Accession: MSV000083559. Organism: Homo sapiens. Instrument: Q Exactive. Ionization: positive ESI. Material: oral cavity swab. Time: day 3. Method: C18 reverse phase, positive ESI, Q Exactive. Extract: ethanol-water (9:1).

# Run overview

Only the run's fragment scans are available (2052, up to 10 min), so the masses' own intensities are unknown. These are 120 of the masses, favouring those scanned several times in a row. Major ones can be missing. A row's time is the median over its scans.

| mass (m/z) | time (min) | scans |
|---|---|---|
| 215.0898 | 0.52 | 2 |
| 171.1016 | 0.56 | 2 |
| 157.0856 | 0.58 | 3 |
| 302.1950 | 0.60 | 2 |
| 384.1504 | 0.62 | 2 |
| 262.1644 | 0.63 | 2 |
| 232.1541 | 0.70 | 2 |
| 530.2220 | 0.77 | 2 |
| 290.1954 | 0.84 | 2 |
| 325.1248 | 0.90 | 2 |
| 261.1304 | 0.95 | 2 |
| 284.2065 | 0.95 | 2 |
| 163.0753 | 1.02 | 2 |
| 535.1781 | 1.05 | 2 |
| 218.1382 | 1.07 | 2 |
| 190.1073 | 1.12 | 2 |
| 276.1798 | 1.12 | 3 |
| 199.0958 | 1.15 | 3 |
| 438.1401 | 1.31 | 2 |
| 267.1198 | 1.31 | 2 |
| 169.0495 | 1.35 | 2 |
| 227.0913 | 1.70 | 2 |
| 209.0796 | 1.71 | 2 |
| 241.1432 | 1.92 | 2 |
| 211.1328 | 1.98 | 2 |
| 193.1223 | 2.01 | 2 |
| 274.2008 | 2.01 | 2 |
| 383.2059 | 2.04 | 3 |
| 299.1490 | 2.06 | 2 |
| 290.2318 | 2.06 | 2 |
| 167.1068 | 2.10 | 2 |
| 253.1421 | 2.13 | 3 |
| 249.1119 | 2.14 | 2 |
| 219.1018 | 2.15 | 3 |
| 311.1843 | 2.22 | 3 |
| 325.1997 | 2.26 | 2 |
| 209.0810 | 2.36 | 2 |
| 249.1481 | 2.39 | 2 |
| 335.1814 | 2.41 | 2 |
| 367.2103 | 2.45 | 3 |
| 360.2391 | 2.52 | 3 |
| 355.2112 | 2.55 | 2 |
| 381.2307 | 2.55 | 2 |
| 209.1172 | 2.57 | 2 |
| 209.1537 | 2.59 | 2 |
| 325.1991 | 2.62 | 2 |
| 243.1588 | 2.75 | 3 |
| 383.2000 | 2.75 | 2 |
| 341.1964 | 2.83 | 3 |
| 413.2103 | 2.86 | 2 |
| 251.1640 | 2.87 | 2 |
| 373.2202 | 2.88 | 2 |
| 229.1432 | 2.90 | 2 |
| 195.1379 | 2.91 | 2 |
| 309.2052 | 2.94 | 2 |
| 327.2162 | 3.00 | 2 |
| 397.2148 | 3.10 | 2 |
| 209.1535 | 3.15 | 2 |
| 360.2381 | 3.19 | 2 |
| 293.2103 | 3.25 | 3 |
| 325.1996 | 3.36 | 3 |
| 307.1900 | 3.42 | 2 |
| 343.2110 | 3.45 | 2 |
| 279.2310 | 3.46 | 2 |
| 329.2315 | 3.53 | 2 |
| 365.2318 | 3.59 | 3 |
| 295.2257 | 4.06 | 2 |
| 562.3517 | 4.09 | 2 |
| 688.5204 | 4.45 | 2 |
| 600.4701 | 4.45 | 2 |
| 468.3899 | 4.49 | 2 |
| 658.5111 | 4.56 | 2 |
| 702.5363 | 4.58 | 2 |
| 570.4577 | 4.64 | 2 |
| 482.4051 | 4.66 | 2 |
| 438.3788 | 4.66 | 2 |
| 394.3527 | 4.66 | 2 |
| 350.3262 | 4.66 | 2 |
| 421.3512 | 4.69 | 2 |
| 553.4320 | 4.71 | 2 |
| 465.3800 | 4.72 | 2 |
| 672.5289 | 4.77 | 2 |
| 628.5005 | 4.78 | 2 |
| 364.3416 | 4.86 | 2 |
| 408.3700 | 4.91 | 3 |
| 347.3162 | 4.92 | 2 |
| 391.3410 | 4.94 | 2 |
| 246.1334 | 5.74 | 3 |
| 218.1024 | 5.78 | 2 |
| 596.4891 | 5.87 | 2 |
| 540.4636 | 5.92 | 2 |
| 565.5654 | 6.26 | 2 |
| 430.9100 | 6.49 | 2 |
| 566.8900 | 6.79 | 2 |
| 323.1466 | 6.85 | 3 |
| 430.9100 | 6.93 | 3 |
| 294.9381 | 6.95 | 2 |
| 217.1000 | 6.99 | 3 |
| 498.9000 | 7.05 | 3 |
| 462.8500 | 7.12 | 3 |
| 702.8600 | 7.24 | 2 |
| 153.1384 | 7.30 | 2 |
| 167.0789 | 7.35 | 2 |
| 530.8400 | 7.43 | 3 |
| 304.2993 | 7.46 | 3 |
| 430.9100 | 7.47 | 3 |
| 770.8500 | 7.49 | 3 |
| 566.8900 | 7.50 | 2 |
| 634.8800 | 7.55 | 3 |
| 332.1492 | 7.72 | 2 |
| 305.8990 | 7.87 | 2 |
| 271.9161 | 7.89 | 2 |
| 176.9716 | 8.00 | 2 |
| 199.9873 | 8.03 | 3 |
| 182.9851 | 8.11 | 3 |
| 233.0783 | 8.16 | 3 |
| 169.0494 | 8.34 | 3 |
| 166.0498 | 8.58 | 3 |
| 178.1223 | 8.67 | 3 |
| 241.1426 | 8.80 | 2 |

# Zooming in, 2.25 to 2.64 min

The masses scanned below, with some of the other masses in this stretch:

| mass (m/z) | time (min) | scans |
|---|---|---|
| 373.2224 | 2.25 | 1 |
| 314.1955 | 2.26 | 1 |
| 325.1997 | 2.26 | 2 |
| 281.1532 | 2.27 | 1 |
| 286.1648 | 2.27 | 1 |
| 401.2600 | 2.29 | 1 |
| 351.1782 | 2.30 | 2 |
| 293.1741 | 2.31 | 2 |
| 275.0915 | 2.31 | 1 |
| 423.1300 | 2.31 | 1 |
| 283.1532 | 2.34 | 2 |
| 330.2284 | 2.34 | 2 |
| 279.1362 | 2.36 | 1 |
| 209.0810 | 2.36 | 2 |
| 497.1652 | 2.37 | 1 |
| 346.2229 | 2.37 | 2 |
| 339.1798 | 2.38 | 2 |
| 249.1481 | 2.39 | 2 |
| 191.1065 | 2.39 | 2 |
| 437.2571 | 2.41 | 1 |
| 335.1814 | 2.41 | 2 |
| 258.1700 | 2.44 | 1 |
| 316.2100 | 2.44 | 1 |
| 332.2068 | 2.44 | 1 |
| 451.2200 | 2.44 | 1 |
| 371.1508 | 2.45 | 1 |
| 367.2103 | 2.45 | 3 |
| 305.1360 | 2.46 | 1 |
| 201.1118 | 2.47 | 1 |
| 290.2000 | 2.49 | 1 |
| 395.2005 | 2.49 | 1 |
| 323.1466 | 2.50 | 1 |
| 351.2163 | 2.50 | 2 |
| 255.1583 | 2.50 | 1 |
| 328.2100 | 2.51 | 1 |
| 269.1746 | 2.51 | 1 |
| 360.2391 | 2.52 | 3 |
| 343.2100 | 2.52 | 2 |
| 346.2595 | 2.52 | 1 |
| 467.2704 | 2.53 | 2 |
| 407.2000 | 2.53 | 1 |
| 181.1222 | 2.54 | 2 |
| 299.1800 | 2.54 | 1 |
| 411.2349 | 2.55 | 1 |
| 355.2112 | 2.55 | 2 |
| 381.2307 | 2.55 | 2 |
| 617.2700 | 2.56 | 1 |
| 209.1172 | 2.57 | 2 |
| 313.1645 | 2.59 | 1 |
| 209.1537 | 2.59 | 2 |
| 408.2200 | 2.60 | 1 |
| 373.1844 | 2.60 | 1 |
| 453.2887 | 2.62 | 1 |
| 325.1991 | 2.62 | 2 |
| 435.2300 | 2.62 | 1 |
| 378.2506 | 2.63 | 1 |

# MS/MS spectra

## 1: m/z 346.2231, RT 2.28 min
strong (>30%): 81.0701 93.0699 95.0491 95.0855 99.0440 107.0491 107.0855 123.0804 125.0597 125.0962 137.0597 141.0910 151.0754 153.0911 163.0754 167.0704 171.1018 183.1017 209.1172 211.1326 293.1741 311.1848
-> C17H32NO6+; most likely C17H28O6 as [M+NH4]+. No structure assigned. A better scan would help confirm this. (p = 0.75).
Fragment ions: m/z 311.1848 C17H27O5+ (H2O + NH3 lost); m/z 293.1741 C17H25O4+ (2 H2O + NH3 lost); m/z 211.1326 C12H19O3+; m/z 183.1017 C10H15O3+; m/z 171.1018 C9H15O3+; m/z 167.0704 C9H11O3+; m/z 163.0754 C10H11O2+; m/z 153.0911 C9H13O2+; m/z 151.0754 C9H11O2+; m/z 141.0910 C8H13O2+; m/z 137.0597 C8H9O2+; m/z 125.0597 C7H9O2+; m/z 107.0855 C8H11+; m/z 107.0491 C7H7O+; m/z 99.0440 C5H7O2+; m/z 95.0855 C7H11+; m/z 95.0491 C6H7O+; m/z 93.0699 C7H9+; m/z 81.0701 C6H9+

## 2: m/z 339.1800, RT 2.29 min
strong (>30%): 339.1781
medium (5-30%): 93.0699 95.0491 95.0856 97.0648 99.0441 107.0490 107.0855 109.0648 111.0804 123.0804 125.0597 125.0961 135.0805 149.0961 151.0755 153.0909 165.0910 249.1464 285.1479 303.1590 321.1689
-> Composition C18H27O6+; not identified further. A better scan would help confirm this. (p = 0.97).
Fragment ions: m/z 339.1781 precursor; m/z 321.1689 C18H25O5+ (H2O lost); m/z 303.1590 C18H23O4+ (2 H2O lost); m/z 285.1479 C18H21O3+ (3 H2O lost); m/z 249.1464 C15H21O3+ (C3H6O3 lost); m/z 165.0910 C10H13O2+; m/z 153.0909 C9H13O2+; m/z 151.0755 C9H11O2+; m/z 125.0597 C7H9O2+; m/z 111.0804 C7H11O+; m/z 109.0648 C7H9O+; m/z 107.0855 C8H11+; m/z 107.0490 C7H7O+; m/z 99.0441 C5H7O2+; m/z 97.0648 C6H9O+; m/z 95.0856 C7H11+; m/z 95.0491 C6H7O+; m/z 93.0699 C7H9+

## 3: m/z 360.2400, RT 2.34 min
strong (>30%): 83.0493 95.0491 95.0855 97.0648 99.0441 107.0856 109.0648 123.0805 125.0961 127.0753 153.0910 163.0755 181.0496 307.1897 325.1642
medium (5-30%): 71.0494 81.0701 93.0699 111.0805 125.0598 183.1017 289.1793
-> C18H34NO6+; most likely C18H30O6 as [M+NH4]+. No structure assigned. (p = 0.86).
Fragment ions: m/z 307.1897 C18H27O4+ (2 H2O + NH3 lost); m/z 289.1793 C18H25O3+; m/z 183.1017 C10H15O3+; m/z 181.0496 C9H9O4+; m/z 163.0755 C10H11O2+; m/z 153.0910 C9H13O2+; m/z 127.0753 C7H11O2+; m/z 125.0598 C7H9O2+; m/z 111.0805 C7H11O+; m/z 109.0648 C7H9O+; m/z 107.0856 C8H11+; m/z 99.0441 C5H7O2+; m/z 97.0648 C6H9O+; m/z 95.0855 C7H11+; m/z 95.0491 C6H7O+; m/z 93.0699 C7H9+; m/z 83.0493 C5H7O+; m/z 81.0701 C6H9+; m/z 71.0494 C4H7O+

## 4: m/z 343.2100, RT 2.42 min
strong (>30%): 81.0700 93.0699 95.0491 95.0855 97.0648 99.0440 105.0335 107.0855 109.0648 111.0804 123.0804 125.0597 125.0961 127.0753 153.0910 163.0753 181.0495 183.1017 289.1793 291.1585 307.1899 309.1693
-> Comes out with scan 3, and the two masses fit one molecule, C18H30O6, as [M+NH4]+ there and [M+H]+ here. That would make the ion C18H31O6+.
Fragment ions: m/z 309.1693 C17H25O5+; m/z 307.1899 C18H27O4+ (2 H2O lost); m/z 291.1585 C17H23O4+; m/z 289.1793 C18H25O3+ (3 H2O lost); m/z 183.1017 C10H15O3+; m/z 181.0495 C9H9O4+; m/z 163.0753 C10H11O2+; m/z 153.0910 C9H13O2+; m/z 127.0753 C7H11O2+; m/z 125.0597 C7H9O2+; m/z 111.0804 C7H11O+; m/z 109.0648 C7H9O+; m/z 107.0855 C8H11+; m/z 105.0335 C7H5O+; m/z 99.0440 C5H7O2+; m/z 97.0648 C6H9O+; m/z 95.0855 C7H11+; m/z 95.0491 C6H7O+; m/z 93.0699 C7H9+; m/z 81.0700 C6H9+

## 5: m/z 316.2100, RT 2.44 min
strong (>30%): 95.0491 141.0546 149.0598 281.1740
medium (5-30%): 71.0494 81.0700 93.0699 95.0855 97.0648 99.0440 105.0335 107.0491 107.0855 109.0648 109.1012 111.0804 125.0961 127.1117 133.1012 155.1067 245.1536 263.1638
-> C16H30NO5+; most likely C16H26O5 as [M+NH4]+. No structure assigned. (p = 0.74).
Fragment ions: m/z 281.1740 C16H25O4+ (H2O + NH3 lost); m/z 263.1638 C16H23O3+ (2 H2O + NH3 lost); m/z 245.1536 C16H21O2+; m/z 155.1067 C9H15O2+; m/z 149.0598 C9H9O2+; m/z 141.0546 C7H9O3+; m/z 127.1117 C8H15O+; m/z 111.0804 C7H11O+; m/z 109.1012 C8H13+; m/z 109.0648 C7H9O+; m/z 107.0855 C8H11+; m/z 107.0491 C7H7O+; m/z 105.0335 C7H5O+; m/z 99.0440 C5H7O2+; m/z 97.0648 C6H9O+; m/z 95.0855 C7H11+; m/z 95.0491 C6H7O+; m/z 93.0699 C7H9+; m/z 81.0700 C6H9+; m/z 71.0494 C4H7O+

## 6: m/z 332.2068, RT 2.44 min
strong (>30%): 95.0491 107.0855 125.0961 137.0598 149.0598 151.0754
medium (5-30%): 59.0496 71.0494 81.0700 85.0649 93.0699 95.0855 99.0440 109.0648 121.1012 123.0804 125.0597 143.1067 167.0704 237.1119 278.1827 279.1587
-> Best ion formula, uncertain: C16H30NO6+. Another ion of the same compound would help confirm this. (p = 0.70).
Fragment ions: m/z 279.1587 C16H23O4+ (2 H2O + NH3 lost); m/z 237.1119 C13H17O4+; m/z 167.0704 C9H11O3+; m/z 151.0754 C9H11O2+; m/z 149.0598 C9H9O2+; m/z 143.1067 C8H15O2+; m/z 137.0598 C8H9O2+; m/z 125.0597 C7H9O2+; m/z 109.0648 C7H9O+; m/z 107.0855 C8H11+; m/z 99.0440 C5H7O2+; m/z 95.0855 C7H11+; m/z 95.0491 C6H7O+; m/z 93.0699 C7H9+; m/z 85.0649 C5H9O+; m/z 81.0700 C6H9+; m/z 71.0494 C4H7O+; m/z 59.0496 C3H7O+

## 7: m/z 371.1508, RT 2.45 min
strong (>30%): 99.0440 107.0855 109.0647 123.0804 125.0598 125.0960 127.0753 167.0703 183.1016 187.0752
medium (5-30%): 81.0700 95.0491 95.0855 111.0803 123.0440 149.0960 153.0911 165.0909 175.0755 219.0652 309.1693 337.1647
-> Best ion formula, uncertain: C21H23O6+. A better scan would help confirm this. (p = 0.85).
Fragment ions: m/z 219.0652 C12H11O4+; m/z 187.0752 C12H11O2+; m/z 183.1016 C10H15O3+; m/z 175.0755 C11H11O2+; m/z 167.0703 C9H11O3+; m/z 165.0909 C10H13O2+; m/z 153.0911 C9H13O2+; m/z 127.0753 C7H11O2+; m/z 125.0598 C7H9O2+; m/z 123.0440 C7H7O2+; m/z 111.0803 C7H11O+; m/z 109.0647 C7H9O+; m/z 107.0855 C8H11+; m/z 99.0440 C5H7O2+; m/z 95.0855 C7H11+; m/z 95.0491 C6H7O+; m/z 81.0700 C6H9+
Chance of each structure for C21H24O7 [M+H-H2O]+: Simulanol, COc1cc(C2Oc3c(OC)cc(C=CCO)cc3C2CO)cc(OC)c1O: 14%; none of these: 86%

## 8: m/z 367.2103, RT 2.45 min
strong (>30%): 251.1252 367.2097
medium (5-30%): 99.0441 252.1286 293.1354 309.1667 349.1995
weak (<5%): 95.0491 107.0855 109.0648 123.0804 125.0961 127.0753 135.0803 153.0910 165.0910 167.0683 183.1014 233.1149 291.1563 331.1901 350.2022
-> Reads as magnesium adduct ion (MgC16H36O5Cl+). (p = 0.67)

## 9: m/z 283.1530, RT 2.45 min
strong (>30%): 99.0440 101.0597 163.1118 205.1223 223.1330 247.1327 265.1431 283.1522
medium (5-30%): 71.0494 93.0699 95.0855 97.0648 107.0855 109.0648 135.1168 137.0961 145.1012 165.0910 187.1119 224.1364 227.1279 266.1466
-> C15H23O5+; most likely C15H22O5 as [M+H]+. No structure assigned. (p = 0.82).
Fragment ions: m/z 283.1522 precursor; m/z 265.1431 C15H21O4+ (H2O lost); m/z 247.1327 C15H19O3+ (2 H2O lost); m/z 227.1279 C12H19O4+ (C3H4O lost); m/z 223.1330 C13H19O3+ (C2H4O2 lost); m/z 205.1223 C13H17O2+ (C2H6O3 lost); m/z 187.1119 C13H15O+; m/z 165.0910 C10H13O2+; m/z 163.1118 C11H15O+; m/z 145.1012 C11H13+; m/z 137.0961 C9H13O+; m/z 135.1168 C10H15+; m/z 109.0648 C7H9O+; m/z 107.0855 C8H11+; m/z 101.0597 C5H9O2+; m/z 99.0440 C5H7O2+; m/z 97.0648 C6H9O+; m/z 95.0855 C7H11+; m/z 93.0699 C7H9+; m/z 71.0494 C4H7O+
Chance of each structure for C15H22O5 [M+H]+: artemisinin, CC1CCC2C(C)C(=O)OC3OC4(C)CCC1C32OO4: 14%; CC1CCC2CC(=O)OC3(C)OC4(C)CCC1C23OO4: 7%; CC1COC2OC3(C)CCC4C(C)C(=O)CC1C24OO3: 4%; none of these: 75%

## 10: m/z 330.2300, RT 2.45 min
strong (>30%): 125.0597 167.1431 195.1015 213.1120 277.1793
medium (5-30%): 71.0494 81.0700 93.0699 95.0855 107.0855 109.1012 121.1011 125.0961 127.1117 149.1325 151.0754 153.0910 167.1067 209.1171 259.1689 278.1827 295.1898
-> C17H32NO5+; most likely C17H28O5 as [M+NH4]+. No structure assigned. (p = 0.90).
Fragment ions: m/z 295.1898 C17H27O4+ (H2O + NH3 lost); m/z 277.1793 C17H25O3+ (2 H2O + NH3 lost); m/z 259.1689 C17H23O2+; m/z 213.1120 C11H17O4+; m/z 167.1431 C11H19O+; m/z 167.1067 C10H15O2+; m/z 153.0910 C9H13O2+; m/z 151.0754 C9H11O2+; m/z 149.1325 C11H17+; m/z 127.1117 C8H15O+; m/z 125.0597 C7H9O2+; m/z 109.1012 C8H13+; m/z 107.0855 C8H11+; m/z 95.0855 C7H11+; m/z 93.0699 C7H9+; m/z 81.0700 C6H9+; m/z 71.0494 C4H7O+

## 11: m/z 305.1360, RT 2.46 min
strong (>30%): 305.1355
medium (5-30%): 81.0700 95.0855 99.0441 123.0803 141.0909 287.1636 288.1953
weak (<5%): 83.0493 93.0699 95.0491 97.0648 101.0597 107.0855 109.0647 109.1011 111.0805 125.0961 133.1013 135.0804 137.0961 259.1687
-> C15H22NaO5+; most likely C15H22O5 as [M+Na]+. No structure assigned. (p = 0.94).
Fragment ions: m/z 305.1355 precursor; m/z 141.0909 C8H13O2+; m/z 137.0961 C9H13O+; m/z 111.0805 C7H11O+; m/z 109.1011 C8H13+; m/z 109.0647 C7H9O+; m/z 107.0855 C8H11+; m/z 101.0597 C5H9O2+; m/z 99.0441 C5H7O2+; m/z 97.0648 C6H9O+; m/z 95.0855 C7H11+; m/z 95.0491 C6H7O+; m/z 93.0699 C7H9+; m/z 83.0493 C5H7O+; m/z 81.0700 C6H9+

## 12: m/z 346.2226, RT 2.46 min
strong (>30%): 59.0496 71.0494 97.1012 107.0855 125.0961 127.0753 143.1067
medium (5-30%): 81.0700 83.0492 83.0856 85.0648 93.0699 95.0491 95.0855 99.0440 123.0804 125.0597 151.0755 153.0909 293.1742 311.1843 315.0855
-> C17H32NO6+; most likely C17H28O6 as [M+NH4]+. No structure assigned. (p = 0.84).
Fragment ions: m/z 311.1843 C17H27O5+ (H2O + NH3 lost); m/z 293.1742 C17H25O4+ (2 H2O + NH3 lost); m/z 153.0909 C9H13O2+; m/z 151.0755 C9H11O2+; m/z 143.1067 C8H15O2+; m/z 127.0753 C7H11O2+; m/z 125.0597 C7H9O2+; m/z 107.0855 C8H11+; m/z 99.0440 C5H7O2+; m/z 97.1012 C7H13+; m/z 95.0855 C7H11+; m/z 95.0491 C6H7O+; m/z 93.0699 C7H9+; m/z 85.0648 C5H9O+; m/z 83.0856 C6H11+; m/z 83.0492 C5H7O+; m/z 81.0700 C6H9+; m/z 71.0494 C4H7O+; m/z 59.0496 C3H7O+

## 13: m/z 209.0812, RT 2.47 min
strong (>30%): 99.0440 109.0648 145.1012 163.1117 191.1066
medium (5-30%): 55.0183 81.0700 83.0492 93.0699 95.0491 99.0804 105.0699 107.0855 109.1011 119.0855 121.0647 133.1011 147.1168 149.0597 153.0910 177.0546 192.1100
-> Composition C11H13O4+; not identified further. (p = 1.00).
Fragment ions: m/z 177.0546 C10H9O3+ (CH4O lost); m/z 153.0910 C9H13O2+ (C2O2 lost); m/z 149.0597 C9H9O2+ (C2H4O2 lost); m/z 121.0647 C8H9O+ (C3H4O3 lost); m/z 119.0855 C9H11+ (C2H2O4 lost); m/z 109.1011 C8H13+ (C3O4 lost); m/z 109.0648 C7H9O+; m/z 107.0855 C8H11+; m/z 105.0699 C8H9+; m/z 99.0440 C5H7O2+; m/z 95.0491 C6H7O+; m/z 93.0699 C7H9+; m/z 83.0492 C5H7O+; m/z 81.0700 C6H9+; m/z 55.0183 C3H3O+

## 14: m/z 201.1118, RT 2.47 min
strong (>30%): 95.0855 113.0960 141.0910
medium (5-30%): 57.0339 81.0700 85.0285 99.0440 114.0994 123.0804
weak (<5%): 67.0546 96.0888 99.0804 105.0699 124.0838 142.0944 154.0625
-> C10H17O4+; most likely C10H16O4 as [M+H]+. No structure assigned. (p = 0.87).
Fragment ions: m/z 141.0910 C8H13O2+ (C2H4O2 lost); m/z 113.0960 C7H13O+ (C3H4O3 lost); m/z 99.0804 C6H11O+; m/z 99.0440 C5H7O2+; m/z 95.0855 C7H11+; m/z 85.0285 C4H5O2+; m/z 81.0700 C6H9+; m/z 57.0339 C3H5O+

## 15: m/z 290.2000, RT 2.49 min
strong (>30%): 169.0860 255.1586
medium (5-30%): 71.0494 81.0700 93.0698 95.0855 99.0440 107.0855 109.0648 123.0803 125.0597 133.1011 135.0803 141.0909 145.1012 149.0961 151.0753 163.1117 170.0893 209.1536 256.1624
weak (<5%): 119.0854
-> By mass alone: 95.0855 C7H11+, 81.0700 C6H9+.

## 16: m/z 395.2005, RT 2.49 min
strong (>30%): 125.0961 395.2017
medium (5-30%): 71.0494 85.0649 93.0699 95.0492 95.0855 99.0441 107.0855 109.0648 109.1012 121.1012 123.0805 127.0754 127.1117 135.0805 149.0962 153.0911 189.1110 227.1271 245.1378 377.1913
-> Best ion formula, uncertain: C19H32NaO7+. Another ion of the same compound would help confirm this. (p = 0.53).
Fragment ions: m/z 395.2017 precursor; m/z 377.1913 C19H30NaO6+ (H2O lost); m/z 189.1110 C9H17O4+; m/z 153.0911 C9H13O2+; m/z 127.1117 C8H15O+; m/z 127.0754 C7H11O2+; m/z 109.1012 C8H13+; m/z 109.0648 C7H9O+; m/z 107.0855 C8H11+; m/z 99.0441 C5H7O2+; m/z 95.0855 C7H11+; m/z 95.0492 C6H7O+; m/z 93.0699 C7H9+; m/z 85.0649 C5H9O+; m/z 71.0494 C4H7O+

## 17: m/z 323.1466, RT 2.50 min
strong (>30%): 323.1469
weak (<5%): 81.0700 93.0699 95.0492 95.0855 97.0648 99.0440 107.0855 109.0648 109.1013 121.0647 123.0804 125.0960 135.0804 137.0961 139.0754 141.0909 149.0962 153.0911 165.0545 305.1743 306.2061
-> Composition C15H24NaO6+; not identified further. Another ion of the same compound would help confirm this. (p = 0.97).
Fragment ions: m/z 323.1469 precursor; m/z 165.0545 C9H9O3+; m/z 153.0911 C9H13O2+; m/z 141.0909 C8H13O2+; m/z 139.0754 C8H11O2+; m/z 137.0961 C9H13O+; m/z 121.0647 C8H9O+; m/z 109.1013 C8H13+; m/z 109.0648 C7H9O+; m/z 107.0855 C8H11+; m/z 99.0440 C5H7O2+; m/z 97.0648 C6H9O+; m/z 95.0855 C7H11+; m/z 95.0492 C6H7O+; m/z 93.0699 C7H9+; m/z 81.0700 C6H9+

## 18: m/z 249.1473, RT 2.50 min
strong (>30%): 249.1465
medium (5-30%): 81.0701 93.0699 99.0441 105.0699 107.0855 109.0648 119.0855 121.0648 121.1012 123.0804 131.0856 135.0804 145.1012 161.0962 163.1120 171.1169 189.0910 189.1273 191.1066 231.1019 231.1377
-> Composition C15H21O3+; not identified further. A better scan would help confirm this. (p = 0.98).
Fragment ions: m/z 249.1465 precursor; m/z 231.1377 C15H19O2+ (H2O lost); m/z 191.1066 C12H15O2+ (C3H6O lost); m/z 189.1273 C13H17O+ (C2H4O2 lost); m/z 189.0910 C12H13O2+ (C3H8O lost); m/z 171.1169 C13H15+ (C2H6O3 lost); m/z 163.1120 C11H15O+ (C4H6O2 lost); m/z 161.0962 C11H13O+ (C4H8O2 lost); m/z 145.1012 C11H13+; m/z 131.0856 C10H11+; m/z 121.0648 C8H9O+; m/z 119.0855 C9H11+; m/z 109.0648 C7H9O+; m/z 107.0855 C8H11+; m/z 105.0699 C8H9+; m/z 99.0441 C5H7O2+; m/z 93.0699 C7H9+; m/z 81.0701 C6H9+

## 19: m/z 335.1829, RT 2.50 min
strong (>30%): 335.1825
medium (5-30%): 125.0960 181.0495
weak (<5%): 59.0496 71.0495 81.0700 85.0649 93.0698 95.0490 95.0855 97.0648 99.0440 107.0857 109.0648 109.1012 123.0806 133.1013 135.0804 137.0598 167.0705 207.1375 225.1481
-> Appears at about the same time as scan 10, and together they fit one molecule, C17H28O5, as [M+NH4]+ there and [M+Na]+ here. The ion is then C17H28NaO5+.
Fragment ions: m/z 335.1825 precursor; m/z 181.0495 C9H9O4+; m/z 167.0705 C9H11O3+; m/z 137.0598 C8H9O2+; m/z 109.1012 C8H13+; m/z 109.0648 C7H9O+; m/z 107.0857 C8H11+; m/z 99.0440 C5H7O2+; m/z 97.0648 C6H9O+; m/z 95.0855 C7H11+; m/z 95.0490 C6H7O+; m/z 93.0698 C7H9+; m/z 85.0649 C5H9O+; m/z 81.0700 C6H9+; m/z 71.0495 C4H7O+; m/z 59.0496 C3H7O+

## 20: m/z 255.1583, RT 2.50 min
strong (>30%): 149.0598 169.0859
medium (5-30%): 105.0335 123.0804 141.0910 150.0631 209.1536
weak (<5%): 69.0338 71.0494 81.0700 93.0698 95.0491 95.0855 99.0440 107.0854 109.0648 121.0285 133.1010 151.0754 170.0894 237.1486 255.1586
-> C14H23O4+; most likely C14H22O4 as [M+H]+. No structure assigned. Some main peaks are unassigned, so the spectrum may be mixed.

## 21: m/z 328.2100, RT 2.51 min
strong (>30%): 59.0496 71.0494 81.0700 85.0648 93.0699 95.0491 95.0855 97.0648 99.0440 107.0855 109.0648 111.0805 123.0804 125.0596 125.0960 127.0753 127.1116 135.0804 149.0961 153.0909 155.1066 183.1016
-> Best ion formula, uncertain: C17H30NO5+. (p = 0.70).
Fragment ions: m/z 183.1016 C10H15O3+; m/z 155.1066 C9H15O2+; m/z 153.0909 C9H13O2+; m/z 127.1116 C8H15O+; m/z 127.0753 C7H11O2+; m/z 125.0596 C7H9O2+; m/z 111.0805 C7H11O+; m/z 109.0648 C7H9O+; m/z 107.0855 C8H11+; m/z 99.0440 C5H7O2+; m/z 97.0648 C6H9O+; m/z 95.0855 C7H11+; m/z 95.0491 C6H7O+; m/z 93.0699 C7H9+; m/z 85.0648 C5H9O+; m/z 81.0700 C6H9+; m/z 71.0494 C4H7O+; m/z 59.0496 C3H7O+

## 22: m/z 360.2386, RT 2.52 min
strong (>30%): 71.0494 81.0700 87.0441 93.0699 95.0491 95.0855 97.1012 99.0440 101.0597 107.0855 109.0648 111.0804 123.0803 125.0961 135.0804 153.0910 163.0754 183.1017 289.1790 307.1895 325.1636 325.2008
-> C18H34NO6+; most likely C18H30O6 as [M+NH4]+. No structure assigned. (p = 0.80).
Fragment ions: m/z 325.2008 C18H29O5+ (H2O + NH3 lost); m/z 307.1895 C18H27O4+ (2 H2O + NH3 lost); m/z 289.1790 C18H25O3+; m/z 183.1017 C10H15O3+; m/z 163.0754 C10H11O2+; m/z 153.0910 C9H13O2+; m/z 111.0804 C7H11O+; m/z 109.0648 C7H9O+; m/z 107.0855 C8H11+; m/z 101.0597 C5H9O2+; m/z 99.0440 C5H7O2+; m/z 97.1012 C7H13+; m/z 95.0855 C7H11+; m/z 95.0491 C6H7O+; m/z 93.0699 C7H9+; m/z 87.0441 C4H7O2+; m/z 81.0700 C6H9+; m/z 71.0494 C4H7O+

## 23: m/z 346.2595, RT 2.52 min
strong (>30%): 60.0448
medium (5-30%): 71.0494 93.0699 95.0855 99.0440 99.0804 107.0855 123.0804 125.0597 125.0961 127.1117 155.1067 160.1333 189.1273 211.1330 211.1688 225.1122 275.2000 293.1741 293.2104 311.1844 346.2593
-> Best ion formula, uncertain: C18H36NO5+. A better scan would help confirm this. (p = 0.77).
Fragment ions: m/z 346.2593 precursor; m/z 293.2104 C18H29O3+ (2 H2O + NH3 lost); m/z 275.2000 C18H27O2+; m/z 211.1688 C13H23O2+; m/z 189.1273 C13H17O+; m/z 160.1333 C8H18NO2+; m/z 155.1067 C9H15O2+; m/z 127.1117 C8H15O+; m/z 125.0597 C7H9O2+; m/z 107.0855 C8H11+; m/z 99.0804 C6H11O+; m/z 99.0440 C5H7O2+; m/z 95.0855 C7H11+; m/z 93.0699 C7H9+; m/z 71.0494 C4H7O+

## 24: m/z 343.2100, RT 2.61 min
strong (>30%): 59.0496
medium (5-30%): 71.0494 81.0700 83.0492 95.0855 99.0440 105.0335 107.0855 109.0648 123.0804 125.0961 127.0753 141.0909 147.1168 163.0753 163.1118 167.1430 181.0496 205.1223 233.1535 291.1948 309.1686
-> This mass peaks at the same time as that of scan 3, and the two masses fit one molecule, C18H30O6, as [M+NH4]+ there and [M+H]+ here. That would make the ion C18H31O6+.
Fragment ions: m/z 309.1686 C17H25O5+; m/z 233.1535 C15H21O2+; m/z 181.0496 C9H9O4+; m/z 167.1430 C11H19O+; m/z 163.1118 C11H15O+; m/z 163.0753 C10H11O2+; m/z 147.1168 C11H15+; m/z 141.0909 C8H13O2+; m/z 127.0753 C7H11O2+; m/z 109.0648 C7H9O+; m/z 107.0855 C8H11+; m/z 105.0335 C7H5O+; m/z 99.0440 C5H7O2+; m/z 95.0855 C7H11+; m/z 83.0492 C5H7O+; m/z 81.0700 C6H9+; m/z 71.0494 C4H7O+; m/z 59.0496 C3H7O+

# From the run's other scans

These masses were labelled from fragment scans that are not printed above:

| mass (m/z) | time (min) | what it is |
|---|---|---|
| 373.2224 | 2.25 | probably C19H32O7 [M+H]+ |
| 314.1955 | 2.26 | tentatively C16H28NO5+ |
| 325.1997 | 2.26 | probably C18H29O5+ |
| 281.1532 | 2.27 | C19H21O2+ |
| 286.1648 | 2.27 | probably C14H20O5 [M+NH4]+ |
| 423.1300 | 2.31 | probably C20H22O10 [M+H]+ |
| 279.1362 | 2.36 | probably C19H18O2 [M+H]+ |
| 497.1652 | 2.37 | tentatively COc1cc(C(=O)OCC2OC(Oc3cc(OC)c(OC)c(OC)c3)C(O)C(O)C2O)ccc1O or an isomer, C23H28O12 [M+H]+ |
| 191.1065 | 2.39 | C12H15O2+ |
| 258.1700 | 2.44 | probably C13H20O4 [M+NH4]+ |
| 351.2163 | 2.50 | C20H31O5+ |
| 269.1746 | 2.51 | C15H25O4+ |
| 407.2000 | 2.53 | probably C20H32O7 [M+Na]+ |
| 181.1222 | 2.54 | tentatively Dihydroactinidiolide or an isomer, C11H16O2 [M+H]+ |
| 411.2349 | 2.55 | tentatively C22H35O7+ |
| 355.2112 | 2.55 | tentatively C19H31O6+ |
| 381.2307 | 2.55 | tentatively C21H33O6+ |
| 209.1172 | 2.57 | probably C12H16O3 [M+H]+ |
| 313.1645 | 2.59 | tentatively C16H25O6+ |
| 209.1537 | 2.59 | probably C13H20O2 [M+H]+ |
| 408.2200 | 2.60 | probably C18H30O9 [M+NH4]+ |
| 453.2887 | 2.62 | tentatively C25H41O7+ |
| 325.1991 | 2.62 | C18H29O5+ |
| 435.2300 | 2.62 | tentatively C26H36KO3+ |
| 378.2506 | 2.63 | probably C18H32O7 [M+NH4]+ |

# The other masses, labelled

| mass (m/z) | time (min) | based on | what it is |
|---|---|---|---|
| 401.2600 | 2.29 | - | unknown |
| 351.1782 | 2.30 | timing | probably [M+Na]+ of the molecule that gives 346.2229 (C17H28O6) |
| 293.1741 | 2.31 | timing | probably [M+H-2H2O]+ of the molecule that gives 346.2229 (C17H28O6) |
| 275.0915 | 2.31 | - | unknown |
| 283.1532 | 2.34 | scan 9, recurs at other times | probably C15H22O5 [M+H]+ (perhaps background, or a peak's tail) |
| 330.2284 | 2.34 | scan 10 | probably C17H28O5 [M+NH4]+ |
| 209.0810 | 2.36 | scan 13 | C11H13O4+ |
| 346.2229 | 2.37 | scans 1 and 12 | probably C17H28O6 [M+NH4]+ |
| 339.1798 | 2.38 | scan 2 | probably C18H27O6+ |
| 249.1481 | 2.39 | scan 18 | probably C15H21O3+ |
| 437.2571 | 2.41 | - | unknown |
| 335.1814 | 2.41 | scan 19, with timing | probably [M+Na]+ of the molecule that gives 330.2284 (C17H28O5) |
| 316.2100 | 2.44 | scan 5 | probably C16H26O5 [M+NH4]+ |
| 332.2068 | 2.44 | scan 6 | tentatively C16H30NO6+ |
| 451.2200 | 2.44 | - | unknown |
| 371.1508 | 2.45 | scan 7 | tentatively C21H23O6+ |
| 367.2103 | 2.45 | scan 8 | probably a magnesium adduct ion |
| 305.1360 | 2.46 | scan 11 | probably C15H22O5 [M+Na]+ |
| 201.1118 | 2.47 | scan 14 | probably C10H16O4 [M+H]+ |
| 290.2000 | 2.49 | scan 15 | unknown |
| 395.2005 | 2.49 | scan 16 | tentatively C19H32NaO7+ |
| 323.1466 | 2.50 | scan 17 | probably C15H24NaO6+ |
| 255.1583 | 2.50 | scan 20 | probably C14H22O4 [M+H]+ (the spectrum may be mixed) |
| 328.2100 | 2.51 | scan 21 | tentatively C17H30NO5+ |
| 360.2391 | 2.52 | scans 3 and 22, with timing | probably [M+NH4]+ of the molecule that gives 343.2100 (C18H30O6) |
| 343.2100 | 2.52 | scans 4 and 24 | probably C18H30O6 [M+H]+ |
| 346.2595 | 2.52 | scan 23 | tentatively C18H36NO5+ |
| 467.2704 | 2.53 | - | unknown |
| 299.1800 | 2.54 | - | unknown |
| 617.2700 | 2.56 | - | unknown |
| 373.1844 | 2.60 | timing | probably [M+H-H2O]+ of the molecule that gives 408.2200 (C18H30O9) |

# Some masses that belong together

- At 2.34 min, 2 masses probably come from one molecule, C17H28O5: 330.2284 [M+NH4]+ and 335.1814 [M+Na]+.
- At 2.37 min, 3 masses probably come from one molecule, C17H28O6: 346.2229 [M+NH4]+, 351.1782 [M+Na]+ and 293.1741 [M+H-2H2O]+.
- At 2.52 min, 2 masses probably come from one molecule, C18H30O6: 343.2100 [M+H]+ and 360.2391 [M+NH4]+.
- At 2.60 min, 2 masses probably come from one molecule, C18H30O9: 408.2200 [M+NH4]+ and 373.1844 [M+H-H2O]+.